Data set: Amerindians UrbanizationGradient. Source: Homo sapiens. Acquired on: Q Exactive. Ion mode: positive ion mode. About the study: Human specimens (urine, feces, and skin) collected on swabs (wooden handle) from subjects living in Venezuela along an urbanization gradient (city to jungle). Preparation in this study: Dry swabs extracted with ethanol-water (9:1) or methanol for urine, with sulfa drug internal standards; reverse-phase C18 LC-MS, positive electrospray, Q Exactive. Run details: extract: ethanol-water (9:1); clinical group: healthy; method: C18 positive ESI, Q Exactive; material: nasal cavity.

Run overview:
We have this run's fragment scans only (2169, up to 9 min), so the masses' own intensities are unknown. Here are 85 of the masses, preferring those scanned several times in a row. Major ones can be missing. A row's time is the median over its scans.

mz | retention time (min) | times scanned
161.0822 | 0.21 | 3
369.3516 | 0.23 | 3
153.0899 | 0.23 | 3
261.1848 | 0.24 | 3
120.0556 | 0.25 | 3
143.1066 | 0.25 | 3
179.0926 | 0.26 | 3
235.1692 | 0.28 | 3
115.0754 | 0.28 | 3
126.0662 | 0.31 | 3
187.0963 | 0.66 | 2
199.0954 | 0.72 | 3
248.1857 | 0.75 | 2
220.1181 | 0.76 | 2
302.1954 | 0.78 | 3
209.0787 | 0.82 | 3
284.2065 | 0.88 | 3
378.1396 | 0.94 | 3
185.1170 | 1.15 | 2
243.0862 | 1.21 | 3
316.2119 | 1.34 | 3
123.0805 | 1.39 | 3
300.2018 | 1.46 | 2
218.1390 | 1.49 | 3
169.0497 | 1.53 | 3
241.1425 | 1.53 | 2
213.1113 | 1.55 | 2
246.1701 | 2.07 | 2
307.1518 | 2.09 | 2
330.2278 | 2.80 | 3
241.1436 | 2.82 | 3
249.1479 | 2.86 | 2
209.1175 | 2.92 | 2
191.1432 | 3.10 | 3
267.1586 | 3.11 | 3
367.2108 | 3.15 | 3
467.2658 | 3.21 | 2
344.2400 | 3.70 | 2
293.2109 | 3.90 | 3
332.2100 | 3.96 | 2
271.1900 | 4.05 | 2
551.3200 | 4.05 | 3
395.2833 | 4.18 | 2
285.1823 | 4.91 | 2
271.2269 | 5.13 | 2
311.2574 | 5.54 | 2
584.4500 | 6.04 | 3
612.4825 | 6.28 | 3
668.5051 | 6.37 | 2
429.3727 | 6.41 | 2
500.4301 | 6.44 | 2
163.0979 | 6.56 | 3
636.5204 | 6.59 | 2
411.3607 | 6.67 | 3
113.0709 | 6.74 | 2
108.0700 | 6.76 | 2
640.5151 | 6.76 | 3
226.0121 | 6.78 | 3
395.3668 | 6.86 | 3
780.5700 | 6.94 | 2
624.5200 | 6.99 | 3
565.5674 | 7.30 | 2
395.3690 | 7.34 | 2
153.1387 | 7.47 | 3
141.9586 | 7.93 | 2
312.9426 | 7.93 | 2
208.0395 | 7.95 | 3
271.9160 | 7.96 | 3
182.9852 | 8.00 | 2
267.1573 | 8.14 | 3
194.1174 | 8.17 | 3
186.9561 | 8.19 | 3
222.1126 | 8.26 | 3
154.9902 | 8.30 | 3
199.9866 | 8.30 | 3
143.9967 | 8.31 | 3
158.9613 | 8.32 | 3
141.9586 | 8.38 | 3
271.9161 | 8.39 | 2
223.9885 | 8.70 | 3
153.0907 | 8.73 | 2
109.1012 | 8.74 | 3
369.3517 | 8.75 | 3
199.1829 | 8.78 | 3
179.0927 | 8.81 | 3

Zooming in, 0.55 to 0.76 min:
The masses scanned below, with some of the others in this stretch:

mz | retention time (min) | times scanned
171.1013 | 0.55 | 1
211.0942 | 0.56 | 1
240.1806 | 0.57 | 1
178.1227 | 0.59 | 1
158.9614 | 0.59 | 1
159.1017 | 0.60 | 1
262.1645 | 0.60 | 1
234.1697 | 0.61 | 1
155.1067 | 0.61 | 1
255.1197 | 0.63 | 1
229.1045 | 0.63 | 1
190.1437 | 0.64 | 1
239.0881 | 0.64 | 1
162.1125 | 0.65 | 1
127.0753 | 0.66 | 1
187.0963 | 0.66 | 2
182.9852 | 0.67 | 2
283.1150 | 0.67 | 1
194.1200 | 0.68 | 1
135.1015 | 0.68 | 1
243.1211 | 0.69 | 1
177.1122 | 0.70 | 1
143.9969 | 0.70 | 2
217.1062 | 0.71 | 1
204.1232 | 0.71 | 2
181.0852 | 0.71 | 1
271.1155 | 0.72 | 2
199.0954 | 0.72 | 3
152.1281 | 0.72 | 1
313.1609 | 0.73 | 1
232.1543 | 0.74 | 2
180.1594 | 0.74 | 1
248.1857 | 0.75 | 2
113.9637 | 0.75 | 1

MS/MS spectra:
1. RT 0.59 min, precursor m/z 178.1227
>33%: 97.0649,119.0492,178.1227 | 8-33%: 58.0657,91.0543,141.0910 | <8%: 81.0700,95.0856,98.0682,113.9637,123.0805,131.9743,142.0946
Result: Tentatively trimethyl(phenacyl)azanium, C[N+](C)(C)CC(=O)c1ccccc1 (C11H16NO, [M]+). Estimated probability 0.69.
Peak assignments:
- m/z 58.0657 C3H8N+
- m/z 81.0700 C6H9+
- m/z 91.0543 C7H7+
- m/z 95.0856 C7H11+
- m/z 97.0649 C6H9O+
- m/z 119.0492 C8H7O+
- m/z 178.1227 C11H16NO+ (precursor)
Candidates for C11H16NO [M]+, with the chance of each:
- trimethyl(phenacyl)azanium, C[N+](C)(C)CC(=O)c1ccccc1 0.69
- not listed 0.31

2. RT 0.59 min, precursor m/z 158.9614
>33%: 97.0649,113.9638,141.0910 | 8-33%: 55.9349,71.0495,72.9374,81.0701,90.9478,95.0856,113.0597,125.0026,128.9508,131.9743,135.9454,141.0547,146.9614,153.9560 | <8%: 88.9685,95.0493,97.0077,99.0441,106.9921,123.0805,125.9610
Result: Likely salt cluster ion. A better scan would help confirm this. Estimated probability 0.95.

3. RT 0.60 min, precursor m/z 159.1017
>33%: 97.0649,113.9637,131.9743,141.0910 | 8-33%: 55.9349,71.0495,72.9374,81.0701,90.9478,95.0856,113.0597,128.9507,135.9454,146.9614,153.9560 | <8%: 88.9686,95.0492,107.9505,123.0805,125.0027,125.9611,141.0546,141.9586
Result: C8H15O3+; most likely C8H14O3 as [M+H]+. No structure assigned. Some main peaks are unassigned, so the spectrum may be mixed.

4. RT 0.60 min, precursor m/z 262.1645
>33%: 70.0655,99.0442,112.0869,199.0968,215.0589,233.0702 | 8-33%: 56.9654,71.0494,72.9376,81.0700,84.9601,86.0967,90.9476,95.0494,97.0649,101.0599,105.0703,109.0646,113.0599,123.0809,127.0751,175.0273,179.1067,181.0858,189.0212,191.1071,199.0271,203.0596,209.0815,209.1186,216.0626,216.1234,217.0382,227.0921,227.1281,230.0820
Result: The ion is C12H24NO5+. A better scan would help confirm this. Estimated probability 0.92.
Peak assignments:
- m/z 71.0494 C4H7O+
- m/z 81.0700 C6H9+
- m/z 95.0494 C6H7O+
- m/z 97.0649 C6H9O+
- m/z 99.0442 C5H7O2+
- m/z 101.0599 C5H9O2+
- m/z 105.0703 C8H9+
- m/z 109.0646 C7H9O+
- m/z 113.0599 C6H9O2+
- m/z 127.0751 C7H11O2+
- m/z 179.1067 C11H15O2+
- m/z 181.0858 C10H13O3+
- m/z 191.1071 C12H15O2+
- m/z 199.0968 C10H15O4+
- m/z 209.1186 C12H17O3+
- m/z 216.1234 C10H18NO4+
- m/z 227.1281 C12H19O4+

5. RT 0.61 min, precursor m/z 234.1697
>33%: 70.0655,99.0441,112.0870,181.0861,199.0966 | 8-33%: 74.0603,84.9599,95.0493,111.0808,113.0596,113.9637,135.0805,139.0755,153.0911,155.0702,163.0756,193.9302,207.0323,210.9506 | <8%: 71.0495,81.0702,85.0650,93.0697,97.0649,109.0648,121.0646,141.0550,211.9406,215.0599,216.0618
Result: Ion formula probably C11H24NO4+. A better scan would help confirm this. Estimated probability 0.77.
Peak assignments:
- m/z 71.0495 C4H7O+
- m/z 81.0702 C6H9+
- m/z 85.0650 C5H9O+
- m/z 93.0697 C7H9+
- m/z 95.0493 C6H7O+
- m/z 97.0649 C6H9O+
- m/z 99.0441 C5H7O2+
- m/z 109.0648 C7H9O+
- m/z 111.0808 C7H11O+
- m/z 113.0596 C6H9O2+
- m/z 121.0646 C8H9O+
- m/z 135.0805 C9H11O+
- m/z 139.0755 C8H11O2+
- m/z 153.0911 C9H13O2+

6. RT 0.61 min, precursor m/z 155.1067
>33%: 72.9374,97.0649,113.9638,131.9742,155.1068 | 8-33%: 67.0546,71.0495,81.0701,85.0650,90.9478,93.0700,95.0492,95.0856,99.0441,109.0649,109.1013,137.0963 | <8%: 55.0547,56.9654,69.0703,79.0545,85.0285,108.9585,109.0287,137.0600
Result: C9H15O2+; most likely C9H14O2 as [M+H]+. No structure assigned. Some main peaks are unassigned, so the spectrum may be mixed.

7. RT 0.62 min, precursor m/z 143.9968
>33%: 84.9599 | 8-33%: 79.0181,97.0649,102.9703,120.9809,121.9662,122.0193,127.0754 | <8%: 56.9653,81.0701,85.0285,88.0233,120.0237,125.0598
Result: Likely inorganic or metal-containing ion. Estimated probability 0.80.

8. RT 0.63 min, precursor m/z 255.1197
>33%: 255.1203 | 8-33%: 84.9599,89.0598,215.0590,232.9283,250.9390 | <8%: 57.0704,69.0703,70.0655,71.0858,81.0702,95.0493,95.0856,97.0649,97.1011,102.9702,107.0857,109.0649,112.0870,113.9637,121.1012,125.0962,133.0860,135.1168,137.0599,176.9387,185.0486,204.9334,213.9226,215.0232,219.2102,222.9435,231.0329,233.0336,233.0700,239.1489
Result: Low-mass fragments fit 97.1011 C7H13+, 95.0856 C7H11+, 89.0598 C4H9O2+, 81.0702 C6H9+, 71.0858 C5H11+, 69.0703 C5H9+, 57.0704 C4H9+. Often a marker: 89.0598 (polyethylene glycol unit); isomers are possible.

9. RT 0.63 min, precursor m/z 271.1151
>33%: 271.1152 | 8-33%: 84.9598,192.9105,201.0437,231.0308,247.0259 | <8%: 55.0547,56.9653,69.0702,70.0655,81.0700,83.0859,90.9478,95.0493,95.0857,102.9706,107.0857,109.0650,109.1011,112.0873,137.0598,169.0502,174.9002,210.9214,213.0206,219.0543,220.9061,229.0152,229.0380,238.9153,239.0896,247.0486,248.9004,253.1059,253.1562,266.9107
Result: Losses from the precursor: H2O to 253.1059, CH4O to 239.0896. Low-mass fragments fit 109.1011 C8H13+, 107.0857 C8H11+, 95.0857 C7H11+, 83.0859 C6H11+, 81.0700 C6H9+, 70.0655 C4H8N+, 69.0702 C5H9+, 55.0547 C4H7+. Often a marker: 70.0655 (proline immonium); isomers are possible.

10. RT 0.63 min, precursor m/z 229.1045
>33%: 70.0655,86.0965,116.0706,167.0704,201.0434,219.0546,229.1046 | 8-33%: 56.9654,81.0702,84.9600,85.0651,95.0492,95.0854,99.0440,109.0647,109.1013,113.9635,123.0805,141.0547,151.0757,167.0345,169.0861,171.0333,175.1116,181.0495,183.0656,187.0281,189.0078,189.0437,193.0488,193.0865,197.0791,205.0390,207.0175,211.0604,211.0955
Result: Losses from the precursor: CH4O to 197.0791. Low-mass fragments fit 86.0965 C5H12N+, 70.0655 C4H8N+. Often a marker: 86.0965 (leucine or isoleucine immonium), 70.0655 (proline immonium); isomers are possible.

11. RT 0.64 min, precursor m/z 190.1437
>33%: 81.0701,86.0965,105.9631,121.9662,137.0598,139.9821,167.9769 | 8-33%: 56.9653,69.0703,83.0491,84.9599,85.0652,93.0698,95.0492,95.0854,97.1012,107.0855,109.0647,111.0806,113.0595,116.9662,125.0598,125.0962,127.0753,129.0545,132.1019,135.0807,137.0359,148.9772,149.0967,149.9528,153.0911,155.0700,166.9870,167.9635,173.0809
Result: Ion formula probably C9H20NO3+. A better scan would help confirm this. Some main peaks are unassigned, so the spectrum may be mixed.

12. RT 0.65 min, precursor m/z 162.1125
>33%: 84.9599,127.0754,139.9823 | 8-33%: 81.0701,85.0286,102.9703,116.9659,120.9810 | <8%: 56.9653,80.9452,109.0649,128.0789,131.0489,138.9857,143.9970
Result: C7H16NO3+; most likely C7H12O3 as [M+NH4]+. No structure assigned. Some main peaks are unassigned, so the spectrum may be mixed.

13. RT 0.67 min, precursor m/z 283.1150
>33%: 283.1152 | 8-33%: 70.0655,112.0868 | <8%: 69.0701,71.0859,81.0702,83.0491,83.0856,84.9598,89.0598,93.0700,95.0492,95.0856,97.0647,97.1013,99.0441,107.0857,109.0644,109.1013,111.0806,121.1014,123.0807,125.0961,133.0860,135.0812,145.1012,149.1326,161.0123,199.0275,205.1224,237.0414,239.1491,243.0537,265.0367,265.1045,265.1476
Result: Losses from the precursor: H2O to 265.1045. Low-mass fragments fit 145.1012 C11H13+, 109.1013 C8H13+, 107.0857 C8H11+, 97.1013 C7H13+, 95.0856 C7H11+, 93.0700 C7H9+, 89.0598 C4H9O2+, 83.0856 C6H11+, 81.0702 C6H9+, 71.0859 C5H11+, 70.0655 C4H8N+, 69.0701 C5H9+. Often a marker: 89.0598 (polyethylene glycol unit), 70.0655 (proline immonium); isomers are possible.

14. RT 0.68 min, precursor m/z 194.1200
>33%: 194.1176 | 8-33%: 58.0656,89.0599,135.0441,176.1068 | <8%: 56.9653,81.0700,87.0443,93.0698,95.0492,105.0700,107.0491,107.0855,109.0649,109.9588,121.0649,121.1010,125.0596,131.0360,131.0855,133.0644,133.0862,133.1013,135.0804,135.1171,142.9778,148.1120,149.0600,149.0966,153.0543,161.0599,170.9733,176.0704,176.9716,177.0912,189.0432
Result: C11H16NO2+; most likely C11H15NO2 as [M+H]+. No structure assigned. Estimated probability 0.85.
Peak assignments:
- m/z 58.0656 C3H8N+
- m/z 81.0700 C6H9+
- m/z 87.0443 C4H7O2+
- m/z 93.0698 C7H9+
- m/z 95.0492 C6H7O+
- m/z 105.0700 C8H9+
- m/z 107.0491 C7H7O+
- m/z 107.0855 C8H11+
- m/z 109.0649 C7H9O+
- m/z 121.0649 C8H9O+
- m/z 125.0596 C7H9O2+
- m/z 131.0855 C10H11+
- m/z 133.0644 C9H9O+
- m/z 135.0441 C8H7O2+
- m/z 135.0804 C9H11O+
- m/z 135.1171 C10H15+
- m/z 148.1120 C10H14N+
- m/z 149.0600 C9H9O2+
- m/z 149.0966 C10H13O+
- m/z 176.1068 C11H14NO+
- m/z 177.0912 C11H13O2+
- m/z 194.1176 C11H16NO2+ (precursor)

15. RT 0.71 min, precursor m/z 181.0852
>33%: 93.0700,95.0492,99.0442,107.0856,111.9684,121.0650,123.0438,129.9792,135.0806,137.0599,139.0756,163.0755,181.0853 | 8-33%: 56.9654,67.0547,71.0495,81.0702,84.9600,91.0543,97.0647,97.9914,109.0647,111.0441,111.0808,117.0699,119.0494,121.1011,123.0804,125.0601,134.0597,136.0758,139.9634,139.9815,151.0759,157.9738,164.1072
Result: C10H13O3+; most likely C10H12O3 as [M+H]+. No structure assigned. Estimated probability 0.71.
Peak assignments:
- m/z 67.0547 C5H7+
- m/z 71.0495 C4H7O+
- m/z 81.0702 C6H9+
- m/z 91.0543 C7H7+
- m/z 93.0700 C7H9+
- m/z 95.0492 C6H7O+
- m/z 97.0647 C6H9O+
- m/z 99.0442 C5H7O2+
- m/z 107.0856 C8H11+
- m/z 109.0647 C7H9O+
- m/z 111.0441 C6H7O2+
- m/z 111.0808 C7H11O+
- m/z 117.0699 C9H9+
- m/z 119.0494 C8H7O+
- m/z 121.0650 C8H9O+
- m/z 123.0438 C7H7O2+
- m/z 125.0601 C7H9O2+
- m/z 135.0806 C9H11O+
- m/z 137.0599 C8H9O2+
- m/z 139.0756 C8H11O2+
- m/z 151.0759 C9H11O2+
- m/z 163.0755 C10H11O2+
- m/z 181.0853 C10H13O3+ (precursor)

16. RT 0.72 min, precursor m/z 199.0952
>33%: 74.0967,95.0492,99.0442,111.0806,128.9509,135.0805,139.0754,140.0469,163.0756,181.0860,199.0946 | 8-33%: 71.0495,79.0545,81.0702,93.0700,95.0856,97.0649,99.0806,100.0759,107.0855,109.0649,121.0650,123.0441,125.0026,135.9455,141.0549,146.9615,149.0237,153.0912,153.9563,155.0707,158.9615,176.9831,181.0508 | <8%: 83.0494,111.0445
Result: Losses from the precursor: H2O to 181.0860, C2H4O2 to 139.0754, CH2O2 + H2O to 135.0805. Low-mass fragments fit 107.0855 C8H11+, 95.0856 C7H11+, 93.0700 C7H9+, 81.0702 C6H9+, 79.0545 C6H7+.

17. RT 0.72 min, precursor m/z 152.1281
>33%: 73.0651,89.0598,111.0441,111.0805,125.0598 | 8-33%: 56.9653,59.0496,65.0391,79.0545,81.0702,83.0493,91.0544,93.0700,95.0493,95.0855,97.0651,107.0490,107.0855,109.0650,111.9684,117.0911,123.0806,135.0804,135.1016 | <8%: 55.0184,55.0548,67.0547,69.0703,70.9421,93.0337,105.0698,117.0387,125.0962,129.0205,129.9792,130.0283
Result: Tentatively 2-(2-Ethoxyethoxy)ethanol, CCOCCOCCO (C6H14O3, [M+NH4]+).

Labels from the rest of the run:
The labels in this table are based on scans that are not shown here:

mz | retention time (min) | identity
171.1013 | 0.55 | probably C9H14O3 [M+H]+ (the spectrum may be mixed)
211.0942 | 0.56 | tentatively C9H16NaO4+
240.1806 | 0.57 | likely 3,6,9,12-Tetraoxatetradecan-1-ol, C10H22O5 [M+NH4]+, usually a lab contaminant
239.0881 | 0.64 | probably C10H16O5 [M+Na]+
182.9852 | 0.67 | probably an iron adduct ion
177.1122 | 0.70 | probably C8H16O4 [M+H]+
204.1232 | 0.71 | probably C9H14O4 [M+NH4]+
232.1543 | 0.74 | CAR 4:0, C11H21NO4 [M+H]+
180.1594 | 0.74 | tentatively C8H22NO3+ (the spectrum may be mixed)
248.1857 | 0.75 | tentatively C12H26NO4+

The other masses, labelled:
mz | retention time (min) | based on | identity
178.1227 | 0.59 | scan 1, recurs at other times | tentatively trimethyl(phenacyl)azanium, C11H16NO [M]+ (perhaps background, or a peak's tail)
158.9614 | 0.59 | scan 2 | probably a salt cluster ion
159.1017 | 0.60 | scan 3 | probably C8H14O3 [M+H]+ (the spectrum may be mixed)
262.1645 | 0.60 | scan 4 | probably C12H24NO5+
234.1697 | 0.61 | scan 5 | tentatively C11H24NO4+
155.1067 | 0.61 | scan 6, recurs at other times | probably C9H14O2 [M+H]+ (the spectrum may be mixed) (perhaps background, or a peak's tail)
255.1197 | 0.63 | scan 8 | unassigned
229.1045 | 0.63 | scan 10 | unassigned
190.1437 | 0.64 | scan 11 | tentatively C9H20NO3+ (the spectrum may be mixed)
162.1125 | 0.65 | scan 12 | probably C7H12O3 [M+NH4]+ (the spectrum may be mixed)
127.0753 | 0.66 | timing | probably [M+H-H2O]+ of the molecule that gives 162.1125 (C7H12O3)
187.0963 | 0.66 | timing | probably [M+H]+ of the molecule that gives 204.1232 (C9H14O4)
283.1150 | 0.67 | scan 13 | unassigned
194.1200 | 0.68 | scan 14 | probably C11H15NO2 [M+H]+
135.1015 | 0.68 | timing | probably [M+H]+ of the molecule that gives 152.1281 (tentatively 2-(2-Ethoxyethoxy)ethanol), usually a lab contaminant
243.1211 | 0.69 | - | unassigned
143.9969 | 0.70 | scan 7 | probably an inorganic or metal-containing ion
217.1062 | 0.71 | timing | probably [M+H]+ of the molecule that gives 239.0881 (C10H16O5)
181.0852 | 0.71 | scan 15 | probably C10H12O3 [M+H]+
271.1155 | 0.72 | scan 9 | unassigned
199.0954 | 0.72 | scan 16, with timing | probably [M+Na]+ of the molecule that gives 177.1122 (C8H16O4)
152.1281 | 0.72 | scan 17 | tentatively 2-(2-Ethoxyethoxy)ethanol, C6H14O3 [M+NH4]+, usually a lab contaminant
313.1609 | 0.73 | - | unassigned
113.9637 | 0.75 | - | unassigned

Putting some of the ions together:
- At 0.64 min, 2 masses probably come from one molecule, C10H16O5: 239.0881 [M+Na]+ and 217.1062 [M+H]+.
- At 0.65 min, 2 masses probably come from one molecule, C7H12O3: 162.1125 [M+NH4]+ and 127.0753 [M+H-H2O]+.
- At 0.70 min, 2 masses probably come from one molecule, C8H16O4: 177.1122 [M+H]+ and 199.0954 [M+Na]+.
- At 0.71 min, 2 masses probably come from one molecule, C9H14O4: 204.1232 [M+NH4]+ and 187.0963 [M+H]+.
- At 0.72 min, 2 masses probably come from one molecule, tentatively 2-(2-Ethoxyethoxy)ethanol (C6H14O3), usually a lab contaminant: 152.1281 [M+NH4]+ and 135.1015 [M+H]+.